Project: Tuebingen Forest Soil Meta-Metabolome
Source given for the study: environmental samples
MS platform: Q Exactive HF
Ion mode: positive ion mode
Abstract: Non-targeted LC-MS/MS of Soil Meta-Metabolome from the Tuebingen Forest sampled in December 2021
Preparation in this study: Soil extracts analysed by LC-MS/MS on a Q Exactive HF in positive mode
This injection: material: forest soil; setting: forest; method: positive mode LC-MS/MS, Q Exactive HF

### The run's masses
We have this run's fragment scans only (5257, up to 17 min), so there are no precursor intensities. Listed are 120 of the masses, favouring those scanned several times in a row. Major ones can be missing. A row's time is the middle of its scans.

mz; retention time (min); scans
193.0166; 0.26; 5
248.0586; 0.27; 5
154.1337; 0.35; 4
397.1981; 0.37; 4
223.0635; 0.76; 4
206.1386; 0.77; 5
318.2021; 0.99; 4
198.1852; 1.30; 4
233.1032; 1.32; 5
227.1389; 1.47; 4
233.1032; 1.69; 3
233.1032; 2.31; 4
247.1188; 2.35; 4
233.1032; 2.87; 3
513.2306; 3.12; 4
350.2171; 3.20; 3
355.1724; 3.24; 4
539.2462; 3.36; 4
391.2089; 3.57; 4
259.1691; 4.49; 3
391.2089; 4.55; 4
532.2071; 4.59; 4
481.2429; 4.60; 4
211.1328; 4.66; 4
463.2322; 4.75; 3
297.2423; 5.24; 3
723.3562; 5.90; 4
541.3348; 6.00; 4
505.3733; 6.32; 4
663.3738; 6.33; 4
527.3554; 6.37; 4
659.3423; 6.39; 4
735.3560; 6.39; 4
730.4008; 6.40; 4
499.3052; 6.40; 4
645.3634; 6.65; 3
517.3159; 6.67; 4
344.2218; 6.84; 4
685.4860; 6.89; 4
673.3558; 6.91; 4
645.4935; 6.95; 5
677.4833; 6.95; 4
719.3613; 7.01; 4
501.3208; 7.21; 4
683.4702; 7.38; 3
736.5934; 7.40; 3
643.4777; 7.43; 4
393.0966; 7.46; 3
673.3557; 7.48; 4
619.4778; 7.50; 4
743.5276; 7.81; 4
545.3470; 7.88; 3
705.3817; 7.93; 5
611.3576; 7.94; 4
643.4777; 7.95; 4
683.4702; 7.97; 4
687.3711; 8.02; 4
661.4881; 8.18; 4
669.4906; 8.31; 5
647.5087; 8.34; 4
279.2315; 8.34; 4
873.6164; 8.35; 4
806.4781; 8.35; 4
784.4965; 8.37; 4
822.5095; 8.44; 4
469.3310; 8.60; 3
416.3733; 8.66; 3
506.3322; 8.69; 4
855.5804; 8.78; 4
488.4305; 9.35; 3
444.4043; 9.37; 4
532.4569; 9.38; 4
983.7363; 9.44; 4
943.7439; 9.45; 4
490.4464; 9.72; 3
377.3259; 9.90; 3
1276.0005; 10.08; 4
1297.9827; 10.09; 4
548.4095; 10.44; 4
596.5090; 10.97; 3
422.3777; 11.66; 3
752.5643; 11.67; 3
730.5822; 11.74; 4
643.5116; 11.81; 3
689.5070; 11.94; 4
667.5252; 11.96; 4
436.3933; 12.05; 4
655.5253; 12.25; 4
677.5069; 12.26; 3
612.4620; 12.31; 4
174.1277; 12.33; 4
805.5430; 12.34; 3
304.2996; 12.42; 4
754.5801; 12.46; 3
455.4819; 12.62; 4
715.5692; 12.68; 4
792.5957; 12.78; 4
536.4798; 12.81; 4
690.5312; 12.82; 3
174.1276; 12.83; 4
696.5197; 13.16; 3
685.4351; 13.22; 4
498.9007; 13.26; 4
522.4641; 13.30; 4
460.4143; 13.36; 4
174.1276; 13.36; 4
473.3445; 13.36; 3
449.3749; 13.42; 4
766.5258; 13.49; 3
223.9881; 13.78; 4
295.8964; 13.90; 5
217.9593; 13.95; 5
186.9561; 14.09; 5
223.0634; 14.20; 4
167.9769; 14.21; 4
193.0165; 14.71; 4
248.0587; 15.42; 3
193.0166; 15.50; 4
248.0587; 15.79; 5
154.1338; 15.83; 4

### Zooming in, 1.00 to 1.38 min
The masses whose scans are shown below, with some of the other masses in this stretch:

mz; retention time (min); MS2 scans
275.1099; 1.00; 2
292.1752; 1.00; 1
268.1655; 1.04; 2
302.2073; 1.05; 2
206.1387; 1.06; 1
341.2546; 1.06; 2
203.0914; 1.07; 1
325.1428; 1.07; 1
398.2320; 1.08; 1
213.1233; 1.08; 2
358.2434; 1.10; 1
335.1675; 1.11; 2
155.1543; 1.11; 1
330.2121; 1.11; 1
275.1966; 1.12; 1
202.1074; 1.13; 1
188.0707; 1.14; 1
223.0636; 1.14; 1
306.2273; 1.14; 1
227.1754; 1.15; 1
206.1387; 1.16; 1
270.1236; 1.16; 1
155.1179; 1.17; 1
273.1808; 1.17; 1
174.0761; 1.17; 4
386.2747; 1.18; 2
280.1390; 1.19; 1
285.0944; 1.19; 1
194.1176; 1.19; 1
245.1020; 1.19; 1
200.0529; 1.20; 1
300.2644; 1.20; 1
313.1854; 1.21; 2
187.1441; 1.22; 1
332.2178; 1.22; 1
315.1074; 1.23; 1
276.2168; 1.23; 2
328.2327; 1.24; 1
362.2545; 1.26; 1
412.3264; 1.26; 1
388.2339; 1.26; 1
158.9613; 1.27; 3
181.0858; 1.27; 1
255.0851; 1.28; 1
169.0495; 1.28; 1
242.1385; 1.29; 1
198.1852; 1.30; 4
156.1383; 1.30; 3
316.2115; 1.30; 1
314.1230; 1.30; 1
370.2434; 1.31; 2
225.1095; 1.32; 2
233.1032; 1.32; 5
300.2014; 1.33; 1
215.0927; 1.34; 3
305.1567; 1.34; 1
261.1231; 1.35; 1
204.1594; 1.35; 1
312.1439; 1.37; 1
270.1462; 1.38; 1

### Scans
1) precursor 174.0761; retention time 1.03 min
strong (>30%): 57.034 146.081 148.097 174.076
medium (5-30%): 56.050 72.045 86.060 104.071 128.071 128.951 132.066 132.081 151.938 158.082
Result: The ion is C7H12NO4+. Estimated probability 0.98.
Annotated peaks:
  56.050 C3H6N+
  57.034 C3H5O+
  72.045 C3H6NO+
  86.060 C4H8NO+ (C3H4O3 lost)
  104.071 C4H10NO2+ (C3H2O2 lost)
  128.071 C6H10NO2+ (CH2O2 lost)
  132.066 C5H10NO3+ (C2H2O lost)
  146.081 C6H12NO3+ (CO lost)
  174.076 C7H12NO4+ (precursor)

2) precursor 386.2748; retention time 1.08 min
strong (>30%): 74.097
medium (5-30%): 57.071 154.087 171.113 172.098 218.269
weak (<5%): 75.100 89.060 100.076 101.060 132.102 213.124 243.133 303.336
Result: Low-mass fragments fit 171.113 C8H15N2O2+, 154.087 C8H12NO2+.

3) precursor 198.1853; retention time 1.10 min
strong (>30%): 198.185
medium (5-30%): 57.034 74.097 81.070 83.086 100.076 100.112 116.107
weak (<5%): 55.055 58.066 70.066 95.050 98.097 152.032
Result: Ion C12H24NO+, likely [M+H]+ of C12H23NO; structure open. Estimated probability 0.83.
Annotated peaks:
  55.055 C4H7+
  57.034 C3H5O+
  58.066 C3H8N+
  70.066 C4H8N+
  74.097 C4H12N+
  81.070 C6H9+
  83.086 C6H11+
  95.050 C6H7O+
  98.097 C6H12N+
  100.076 C5H10NO+ (C7H14 lost)
  100.112 C6H14N+ (C6H10O lost)
  116.107 C6H14NO+ (C6H10 lost)
  198.185 C12H24NO+ (precursor)

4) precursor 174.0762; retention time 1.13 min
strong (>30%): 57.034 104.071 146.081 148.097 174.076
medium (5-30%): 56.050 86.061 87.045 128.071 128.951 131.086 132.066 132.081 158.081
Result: The ion is C7H12NO4+. Estimated probability 0.98.
Annotated peaks:
  56.050 C3H6N+
  57.034 C3H5O+
  86.061 C4H8NO+ (C3H4O3 lost)
  87.045 C4H7O2+ (C3H5NO2 lost)
  104.071 C4H10NO2+ (C3H2O2 lost)
  128.071 C6H10NO2+ (CH2O2 lost)
  132.066 C5H10NO3+ (C2H2O lost)
  146.081 C6H12NO3+ (CO lost)
  174.076 C7H12NO4+ (precursor)

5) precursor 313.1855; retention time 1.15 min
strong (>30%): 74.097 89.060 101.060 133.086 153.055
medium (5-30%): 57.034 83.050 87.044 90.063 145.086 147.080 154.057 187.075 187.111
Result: Best ion formula, uncertain: C13H29O8+. Estimated probability 0.74.
Chance of each structure for C13H28O8 [M+H]+:
  CC(OCCO)C(OCCO)C(COCCO)OCCO, p=10%
  OCCOCCOCCOCOCCOCCOCCO, p=8%
  OCCOCCOCC(CO)(COCCO)COCCO, p=7%
  pentaerythritol ethoxylate (3/4 EO/OH), OCCOCC(COCCO)(COCCO)COCCO, p=4%
  OCCOCCOCC(COCCOCCO)OCCO, p=3%
  none of these, p=68%
Annotated peaks:
  57.034 C3H5O+
  83.050 C5H7O+
  87.044 C4H7O2+
  89.060 C4H9O2+
  101.060 C5H9O2+
  147.080 C10H11O+
  153.055 C8H9O3+

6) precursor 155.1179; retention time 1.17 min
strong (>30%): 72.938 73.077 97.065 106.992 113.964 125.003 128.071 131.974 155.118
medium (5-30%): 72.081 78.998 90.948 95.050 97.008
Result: Best ion formula, uncertain: C8H15N2O+. Much of the strong signal is not assigned to this ion.

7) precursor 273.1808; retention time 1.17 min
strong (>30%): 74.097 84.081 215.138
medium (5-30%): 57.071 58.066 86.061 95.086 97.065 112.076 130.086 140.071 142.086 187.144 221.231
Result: Low-mass fragments fit 142.086 C7H12NO2+, 140.071 C7H10NO2+, 130.086 C6H12NO2+, 112.076 C6H10NO+, 97.065 C6H9O+, 95.086 C7H11+, 84.081 C5H10N+. Commonly read as 84.081 (lysine or pipecolate immonium), though other structures fit.

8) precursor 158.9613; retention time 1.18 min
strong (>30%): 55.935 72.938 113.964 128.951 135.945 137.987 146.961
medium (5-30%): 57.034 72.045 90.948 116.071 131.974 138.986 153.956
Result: Likely salt cluster ion. Estimated probability 0.80.

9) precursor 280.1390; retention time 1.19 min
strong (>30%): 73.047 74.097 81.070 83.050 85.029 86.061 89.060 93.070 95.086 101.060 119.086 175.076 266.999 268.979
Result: Low-mass fragments fit 101.060 C5H9O2+, 89.060 C4H9O2+, 85.029 C4H5O2+, 83.050 C5H7O+, 74.097 C4H12N+. Commonly read as 89.060 (polyethylene glycol unit), though other structures fit.

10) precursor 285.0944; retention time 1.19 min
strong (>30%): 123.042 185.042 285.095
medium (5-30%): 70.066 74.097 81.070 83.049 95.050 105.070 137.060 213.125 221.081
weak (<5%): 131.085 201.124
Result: Precursor loses C6H10O5 to 123.042. Low-mass fragments fit 105.070 C8H9+, 95.050 C6H7O+, 83.049 C5H7O+, 81.070 C6H9+, 74.097 C4H12N+, 70.066 C4H8N+.

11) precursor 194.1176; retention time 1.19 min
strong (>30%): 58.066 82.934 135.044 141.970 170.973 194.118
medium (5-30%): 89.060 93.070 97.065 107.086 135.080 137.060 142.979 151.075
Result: Ion C11H16NO2+, likely [M+H]+ of C11H15NO2; structure open. Estimated probability 0.81.
Annotated peaks:
  58.066 C3H8N+
  93.070 C7H9+
  97.065 C6H9O+ (C5H7NO lost)
  107.086 C8H11+ (C3H5NO2 lost)
  135.044 C8H7O2+ (C3H9N lost)
  135.080 C9H11O+ (C2H5NO lost)
  137.060 C8H9O2+ (C3H7N lost)
  151.075 C9H11O2+ (C2H5N lost)
  194.118 C11H16NO2+ (precursor)

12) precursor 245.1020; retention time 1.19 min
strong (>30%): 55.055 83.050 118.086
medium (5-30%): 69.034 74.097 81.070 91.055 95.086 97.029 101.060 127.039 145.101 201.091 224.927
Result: Best ion formula, uncertain: C11H17O6+. Estimated probability 0.61.
Annotated peaks:
  55.055 C4H7+
  69.034 C4H5O+
  81.070 C6H9+
  83.050 C5H7O+
  91.055 C7H7+
  95.086 C7H11+
  97.029 C5H5O2+
  101.060 C5H9O2+
  127.039 C6H7O3+

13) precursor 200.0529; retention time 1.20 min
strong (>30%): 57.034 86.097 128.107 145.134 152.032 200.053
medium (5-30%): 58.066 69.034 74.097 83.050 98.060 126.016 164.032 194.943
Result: Precursor loses 2 H2O to 164.032. Low-mass fragments fit 98.060 C5H8NO+, 69.034 C4H5O+.

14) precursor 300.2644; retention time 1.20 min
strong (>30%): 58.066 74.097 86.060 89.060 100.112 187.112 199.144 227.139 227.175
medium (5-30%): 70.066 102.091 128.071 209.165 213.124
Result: Low-mass fragments fit 128.071 C6H10NO2+, 102.091 C5H12NO+, 100.112 C6H14N+, 89.060 C4H9O2+, 86.060 C4H8NO+, 70.066 C4H8N+. Commonly read as 89.060 (polyethylene glycol unit), 70.066 (proline immonium), though other structures fit.

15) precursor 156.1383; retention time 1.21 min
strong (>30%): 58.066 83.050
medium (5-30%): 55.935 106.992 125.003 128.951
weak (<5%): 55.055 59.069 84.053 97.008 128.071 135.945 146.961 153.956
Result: [M+H]+ of C9H17NO; best candidate, uncertain: Triacetonamine, CC1(C)CC(=O)CC(C)(C)N1. Estimated probability 0.62.
Chance of each structure for C9H17NO [M+H]+:
  Triacetonamine, CC1(C)CC(=O)CC(C)(C)N1, p=62%
  6-amino-2-methyloct-2-en-4-one, CCC(N)CC(=O)C=C(C)C, p=3%
  none of these, p=35%
Annotated peaks:
  58.066 C3H8N+ (C6H10O lost)
  83.050 C5H7O+ (C4H11N lost)

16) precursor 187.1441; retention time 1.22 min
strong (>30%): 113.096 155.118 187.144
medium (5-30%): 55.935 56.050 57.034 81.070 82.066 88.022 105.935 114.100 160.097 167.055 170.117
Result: Ion C9H19N2O2+, likely [M+H]+ of C9H18N2O2; structure open. Estimated probability 0.82.
Annotated peaks:
  56.050 C3H6N+
  57.034 C3H5O+
  81.070 C6H9+
  82.066 C5H8N+
  113.096 C7H13O+ (C2H6N2O lost)
  155.118 C8H15N2O+ (CH4O lost)
  170.117 C9H16NO2+ (NH3 lost)
  187.144 C9H19N2O2+ (precursor)

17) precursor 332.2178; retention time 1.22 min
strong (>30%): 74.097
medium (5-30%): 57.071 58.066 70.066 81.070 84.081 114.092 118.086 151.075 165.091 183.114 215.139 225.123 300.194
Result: Best ion formula, uncertain: C15H30N3O5+. Estimated probability 0.54.
Annotated peaks:
  57.071 C4H9+
  58.066 C3H8N+
  70.066 C4H8N+
  74.097 C4H12N+
  81.070 C6H9+
  84.081 C5H10N+
  114.092 C6H12NO+
  118.086 C5H12NO2+
  151.075 C9H11O2+
  165.091 C10H13O2+
  215.139 C10H19N2O3+

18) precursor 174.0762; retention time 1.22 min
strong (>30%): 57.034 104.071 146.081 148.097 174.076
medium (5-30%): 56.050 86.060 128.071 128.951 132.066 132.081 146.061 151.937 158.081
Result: The ion is C7H12NO4+. Estimated probability 0.98.
Annotated peaks:
  56.050 C3H6N+
  57.034 C3H5O+
  86.060 C4H8NO+ (C3H4O3 lost)
  104.071 C4H10NO2+ (C3H2O2 lost)
  128.071 C6H10NO2+ (CH2O2 lost)
  132.066 C5H10NO3+ (C2H2O lost)
  146.081 C6H12NO3+ (CO lost)
  174.076 C7H12NO4+ (precursor)

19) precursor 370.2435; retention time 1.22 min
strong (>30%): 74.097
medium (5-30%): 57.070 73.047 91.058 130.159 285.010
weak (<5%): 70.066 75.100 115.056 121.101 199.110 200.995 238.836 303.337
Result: Low-mass fragments fit 130.159 C8H20N+, 57.070 C4H9+.

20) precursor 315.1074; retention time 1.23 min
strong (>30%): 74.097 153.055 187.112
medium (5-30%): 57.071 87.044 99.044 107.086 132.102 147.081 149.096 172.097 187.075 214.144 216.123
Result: Precursor loses C6H10O5 to 153.055. Low-mass fragments fit 172.097 C8H14NO3+, 153.055 C8H9O3+, 132.102 C6H14NO2+, 107.086 C8H11+, 99.044 C5H7O2+, 87.044 C4H7O2+, 74.097 C4H12N+.

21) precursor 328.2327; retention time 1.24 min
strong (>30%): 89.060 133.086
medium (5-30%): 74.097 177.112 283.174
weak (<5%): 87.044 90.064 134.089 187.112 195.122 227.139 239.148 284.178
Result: Ion C14H34NO7+, likely [M+NH4]+ of C14H30O7; structure open. Estimated probability 0.94.
Chance of each structure for C14H30O7 [M+NH4]+:
  CCOCCOCCOCCOCCOCCOCCO, p=48%
  CCC(O)COCCOCCOCCOCCOCCO, p=3%
  none of these, p=49%
Annotated peaks:
  89.060 C4H9O2+
  177.112 C8H17O4+
  283.174 C12H27O7+ (C2H7N lost)

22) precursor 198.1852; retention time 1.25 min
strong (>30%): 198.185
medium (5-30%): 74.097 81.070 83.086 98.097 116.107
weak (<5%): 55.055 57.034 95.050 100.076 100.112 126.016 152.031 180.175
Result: Ion C12H24NO+, likely [M+H]+ of C12H23NO; structure open. Estimated probability 0.84.
Annotated peaks:
  55.055 C4H7+
  57.034 C3H5O+
  74.097 C4H12N+
  81.070 C6H9+
  83.086 C6H11+
  95.050 C6H7O+
  98.097 C6H12N+
  100.076 C5H10NO+ (C7H14 lost)
  100.112 C6H14N+ (C6H10O lost)
  116.107 C6H14NO+ (C6H10 lost)
  180.175 C12H22N+ (H2O lost)
  198.185 C12H24NO+ (precursor)

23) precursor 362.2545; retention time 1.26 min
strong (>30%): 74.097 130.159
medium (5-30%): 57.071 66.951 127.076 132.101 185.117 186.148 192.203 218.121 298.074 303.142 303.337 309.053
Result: Low-mass fragments fit 130.159 C8H20N+, 127.076 C7H11O2+.

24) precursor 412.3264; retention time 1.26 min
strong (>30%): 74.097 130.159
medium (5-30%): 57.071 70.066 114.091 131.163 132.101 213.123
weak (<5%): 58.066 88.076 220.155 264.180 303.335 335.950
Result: Low-mass fragments fit 130.159 C8H20N+, 114.091 C6H12NO+, 70.066 C4H8N+.

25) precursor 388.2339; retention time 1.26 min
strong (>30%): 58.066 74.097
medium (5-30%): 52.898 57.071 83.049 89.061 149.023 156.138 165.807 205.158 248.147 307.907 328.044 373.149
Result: Best ion formula, uncertain: C19H34NO7+. A better scan would help confirm this. Estimated probability 0.79.
Annotated peaks:
  57.071 C4H9+
  58.066 C3H8N+
  74.097 C4H12N+
  83.049 C5H7O+
  89.061 C4H9O2+
  149.023 C8H5O3+
  156.138 C9H18NO+
  205.158 C14H21O+

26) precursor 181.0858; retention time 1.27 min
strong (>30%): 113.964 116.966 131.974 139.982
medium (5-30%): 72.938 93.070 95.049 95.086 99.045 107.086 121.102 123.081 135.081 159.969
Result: Best ion formula, uncertain: C10H13O3+. Much of the strong signal is not assigned to this ion.

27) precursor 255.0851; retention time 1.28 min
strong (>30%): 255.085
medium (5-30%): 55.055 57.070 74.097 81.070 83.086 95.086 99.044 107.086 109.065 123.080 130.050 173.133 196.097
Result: Ion C11H12N4NaO2+, likely [M+Na]+ of C11H12N4O2; structure open. This ion alone may not settle the call. Estimated probability 0.87.
Annotated peaks:
  55.055 C4H7+
  57.070 C4H9+
  81.070 C6H9+
  95.086 C7H11+
  99.044 C5H7O2+
  107.086 C8H11+
  109.065 C7H9O+
  123.080 C8H11O+
  130.050 C6H7N2Na+•
  255.085 C11H12N4NaO2+ (precursor)

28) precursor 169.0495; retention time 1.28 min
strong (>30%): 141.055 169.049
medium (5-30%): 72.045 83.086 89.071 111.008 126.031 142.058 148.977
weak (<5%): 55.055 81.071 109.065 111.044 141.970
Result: Ion C8H9O4+, likely [M+H]+ of C8H8O4; structure open. Estimated probability 0.84.
Chance of each structure for C8H8O4 [M+H]+:
  3-methoxy-6-methylcyclohex-5-ene-1,2,4-trione, COC1C(=O)C=C(C)C(=O)C1=O, p=7%
  3-hydroxy-4-methoxy-6-oxocyclohexa-2,4-diene-1-carbaldehyde, COC1=CC(=O)C(C=O)C=C1O, p=4%
  3-methoxy-5-methylcyclohex-5-ene-1,2,4-trione, COC1C(=O)C(=O)C=C(C)C1=O, p=4%
  none of these, p=85%
Annotated peaks:
  55.055 C4H7+
  111.008 C5H3O3+ (C3H6O lost)
  111.044 C6H7O2+ (C2H2O2 lost)
  126.031 C6H6O3+•
  141.055 C7H9O3+ (CO lost)
  169.049 C8H9O4+ (precursor)

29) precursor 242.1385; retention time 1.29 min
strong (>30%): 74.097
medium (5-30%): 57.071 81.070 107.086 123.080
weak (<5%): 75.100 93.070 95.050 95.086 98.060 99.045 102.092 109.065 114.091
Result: The ion is C12H20NO4+. Estimated probability 0.99.
Annotated peaks:
  57.071 C4H9+
  81.070 C6H9+
  95.050 C6H7O+
  95.086 C7H11+
  107.086 C8H11+
  123.080 C8H11O+

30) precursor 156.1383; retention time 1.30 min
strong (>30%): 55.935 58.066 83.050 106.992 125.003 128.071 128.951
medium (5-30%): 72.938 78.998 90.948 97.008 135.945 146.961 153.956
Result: Best ion formula, uncertain: C9H18NO+. Much of the strong signal is not assigned to this ion.

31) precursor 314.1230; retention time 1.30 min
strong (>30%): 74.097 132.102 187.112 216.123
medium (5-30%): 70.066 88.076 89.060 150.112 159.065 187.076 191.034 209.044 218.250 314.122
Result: Best ion formula, uncertain: C14H20NO7+. The call may need more than this one scan. Estimated probability 0.68.
Annotated peaks:
  89.060 C4H9O2+
  150.112 C6H16NO3+
  159.065 C7H11O4+
  187.076 C12H11O2+
  187.112 C13H15O+
  209.044 C10H9O5+
  216.123 C10H18NO4+ (C4H2O3 lost)
  314.122 C14H20NO7+ (precursor)

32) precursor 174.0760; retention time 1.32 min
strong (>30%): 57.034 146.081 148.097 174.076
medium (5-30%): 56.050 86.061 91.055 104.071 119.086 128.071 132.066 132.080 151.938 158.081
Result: The ion is C7H12NO4+. Estimated probability 0.98.
Annotated peaks:
  56.050 C3H6N+
  57.034 C3H5O+
  86.061 C4H8NO+ (C3H4O3 lost)
  104.071 C4H10NO2+ (C3H2O2 lost)
  128.071 C6H10NO2+ (CH2O2 lost)
  132.066 C5H10NO3+ (C2H2O lost)
  146.081 C6H12NO3+ (CO lost)
  174.076 C7H12NO4+ (precursor)

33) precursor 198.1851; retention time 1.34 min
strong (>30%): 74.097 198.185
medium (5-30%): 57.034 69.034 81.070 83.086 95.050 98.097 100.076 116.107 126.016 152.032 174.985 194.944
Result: Ion C12H24NO+, likely [M+H]+ of C12H23NO; structure open. Estimated probability 0.84.
Annotated peaks:
  57.034 C3H5O+
  69.034 C4H5O+
  74.097 C4H12N+
  81.070 C6H9+
  83.086 C6H11+
  95.050 C6H7O+
  98.097 C6H12N+
  100.076 C5H10NO+ (C7H14 lost)
  116.107 C6H14NO+ (C6H10 lost)
  198.185 C12H24NO+ (precursor)

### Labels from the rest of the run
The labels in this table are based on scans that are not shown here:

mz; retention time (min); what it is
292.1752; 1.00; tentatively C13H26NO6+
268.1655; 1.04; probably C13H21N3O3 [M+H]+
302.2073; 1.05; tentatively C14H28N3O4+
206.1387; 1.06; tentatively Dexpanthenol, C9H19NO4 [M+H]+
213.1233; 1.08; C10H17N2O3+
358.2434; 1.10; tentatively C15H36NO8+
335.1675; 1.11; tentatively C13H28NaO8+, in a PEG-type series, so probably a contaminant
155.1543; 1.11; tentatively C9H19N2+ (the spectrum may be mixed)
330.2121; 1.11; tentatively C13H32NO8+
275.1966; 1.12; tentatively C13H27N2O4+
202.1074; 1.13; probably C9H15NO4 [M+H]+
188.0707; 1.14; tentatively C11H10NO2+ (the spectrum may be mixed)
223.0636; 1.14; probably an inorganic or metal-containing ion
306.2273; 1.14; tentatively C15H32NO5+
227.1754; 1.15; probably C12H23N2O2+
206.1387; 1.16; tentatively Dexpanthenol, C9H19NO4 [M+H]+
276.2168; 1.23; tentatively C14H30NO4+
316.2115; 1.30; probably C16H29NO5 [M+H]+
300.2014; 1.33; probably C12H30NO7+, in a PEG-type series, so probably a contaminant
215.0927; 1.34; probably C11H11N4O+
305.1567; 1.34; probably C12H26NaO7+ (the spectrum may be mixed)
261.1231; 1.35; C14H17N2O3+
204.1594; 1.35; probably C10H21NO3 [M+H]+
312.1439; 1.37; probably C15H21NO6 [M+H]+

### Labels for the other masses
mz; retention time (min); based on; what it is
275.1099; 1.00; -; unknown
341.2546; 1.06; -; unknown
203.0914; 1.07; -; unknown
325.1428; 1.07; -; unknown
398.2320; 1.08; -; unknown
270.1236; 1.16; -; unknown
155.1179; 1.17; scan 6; tentatively C8H15N2O+ (the spectrum may be mixed)
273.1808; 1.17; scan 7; unknown
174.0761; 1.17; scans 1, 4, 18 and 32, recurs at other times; C7H12NO4+ (perhaps background, or a peak's tail)
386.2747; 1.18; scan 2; unknown
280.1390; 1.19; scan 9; unknown
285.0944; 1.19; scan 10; unknown
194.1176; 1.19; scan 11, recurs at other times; probably C11H15NO2 [M+H]+ (perhaps background, or a peak's tail)
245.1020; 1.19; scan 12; tentatively C11H17O6+
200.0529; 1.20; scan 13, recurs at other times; unknown (perhaps background, or a peak's tail)
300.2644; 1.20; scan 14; unknown
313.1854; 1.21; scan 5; tentatively C13H29O8+
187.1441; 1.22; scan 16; probably C9H18N2O2 [M+H]+
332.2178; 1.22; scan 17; tentatively C15H30N3O5+
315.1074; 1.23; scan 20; unknown
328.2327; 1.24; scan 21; probably C14H30O7 [M+NH4]+
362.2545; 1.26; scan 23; unknown
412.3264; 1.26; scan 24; unknown
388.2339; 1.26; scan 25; tentatively C19H34NO7+
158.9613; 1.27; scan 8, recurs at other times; probably a salt cluster ion (perhaps background, or a peak's tail)
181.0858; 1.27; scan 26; tentatively C10H13O3+ (the spectrum may be mixed)
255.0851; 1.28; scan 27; probably C11H12N4O2 [M+Na]+
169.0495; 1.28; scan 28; probably C8H8O4 [M+H]+
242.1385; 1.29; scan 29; C12H20NO4+
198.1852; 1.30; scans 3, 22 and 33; probably C12H23NO [M+H]+
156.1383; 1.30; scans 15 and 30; tentatively Triacetonamine, C9H17NO [M+H]+, usually a lab contaminant
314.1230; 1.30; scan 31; tentatively C14H20NO7+
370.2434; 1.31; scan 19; unknown
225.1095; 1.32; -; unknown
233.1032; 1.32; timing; probably [M+H]+ of the molecule that gives 255.0851 (C11H12N4O2)
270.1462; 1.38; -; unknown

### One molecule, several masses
- At 1.28 min, 2 masses probably come from one molecule, C11H12N4O2: 255.0851 [M+Na]+ and 233.1032 [M+H]+.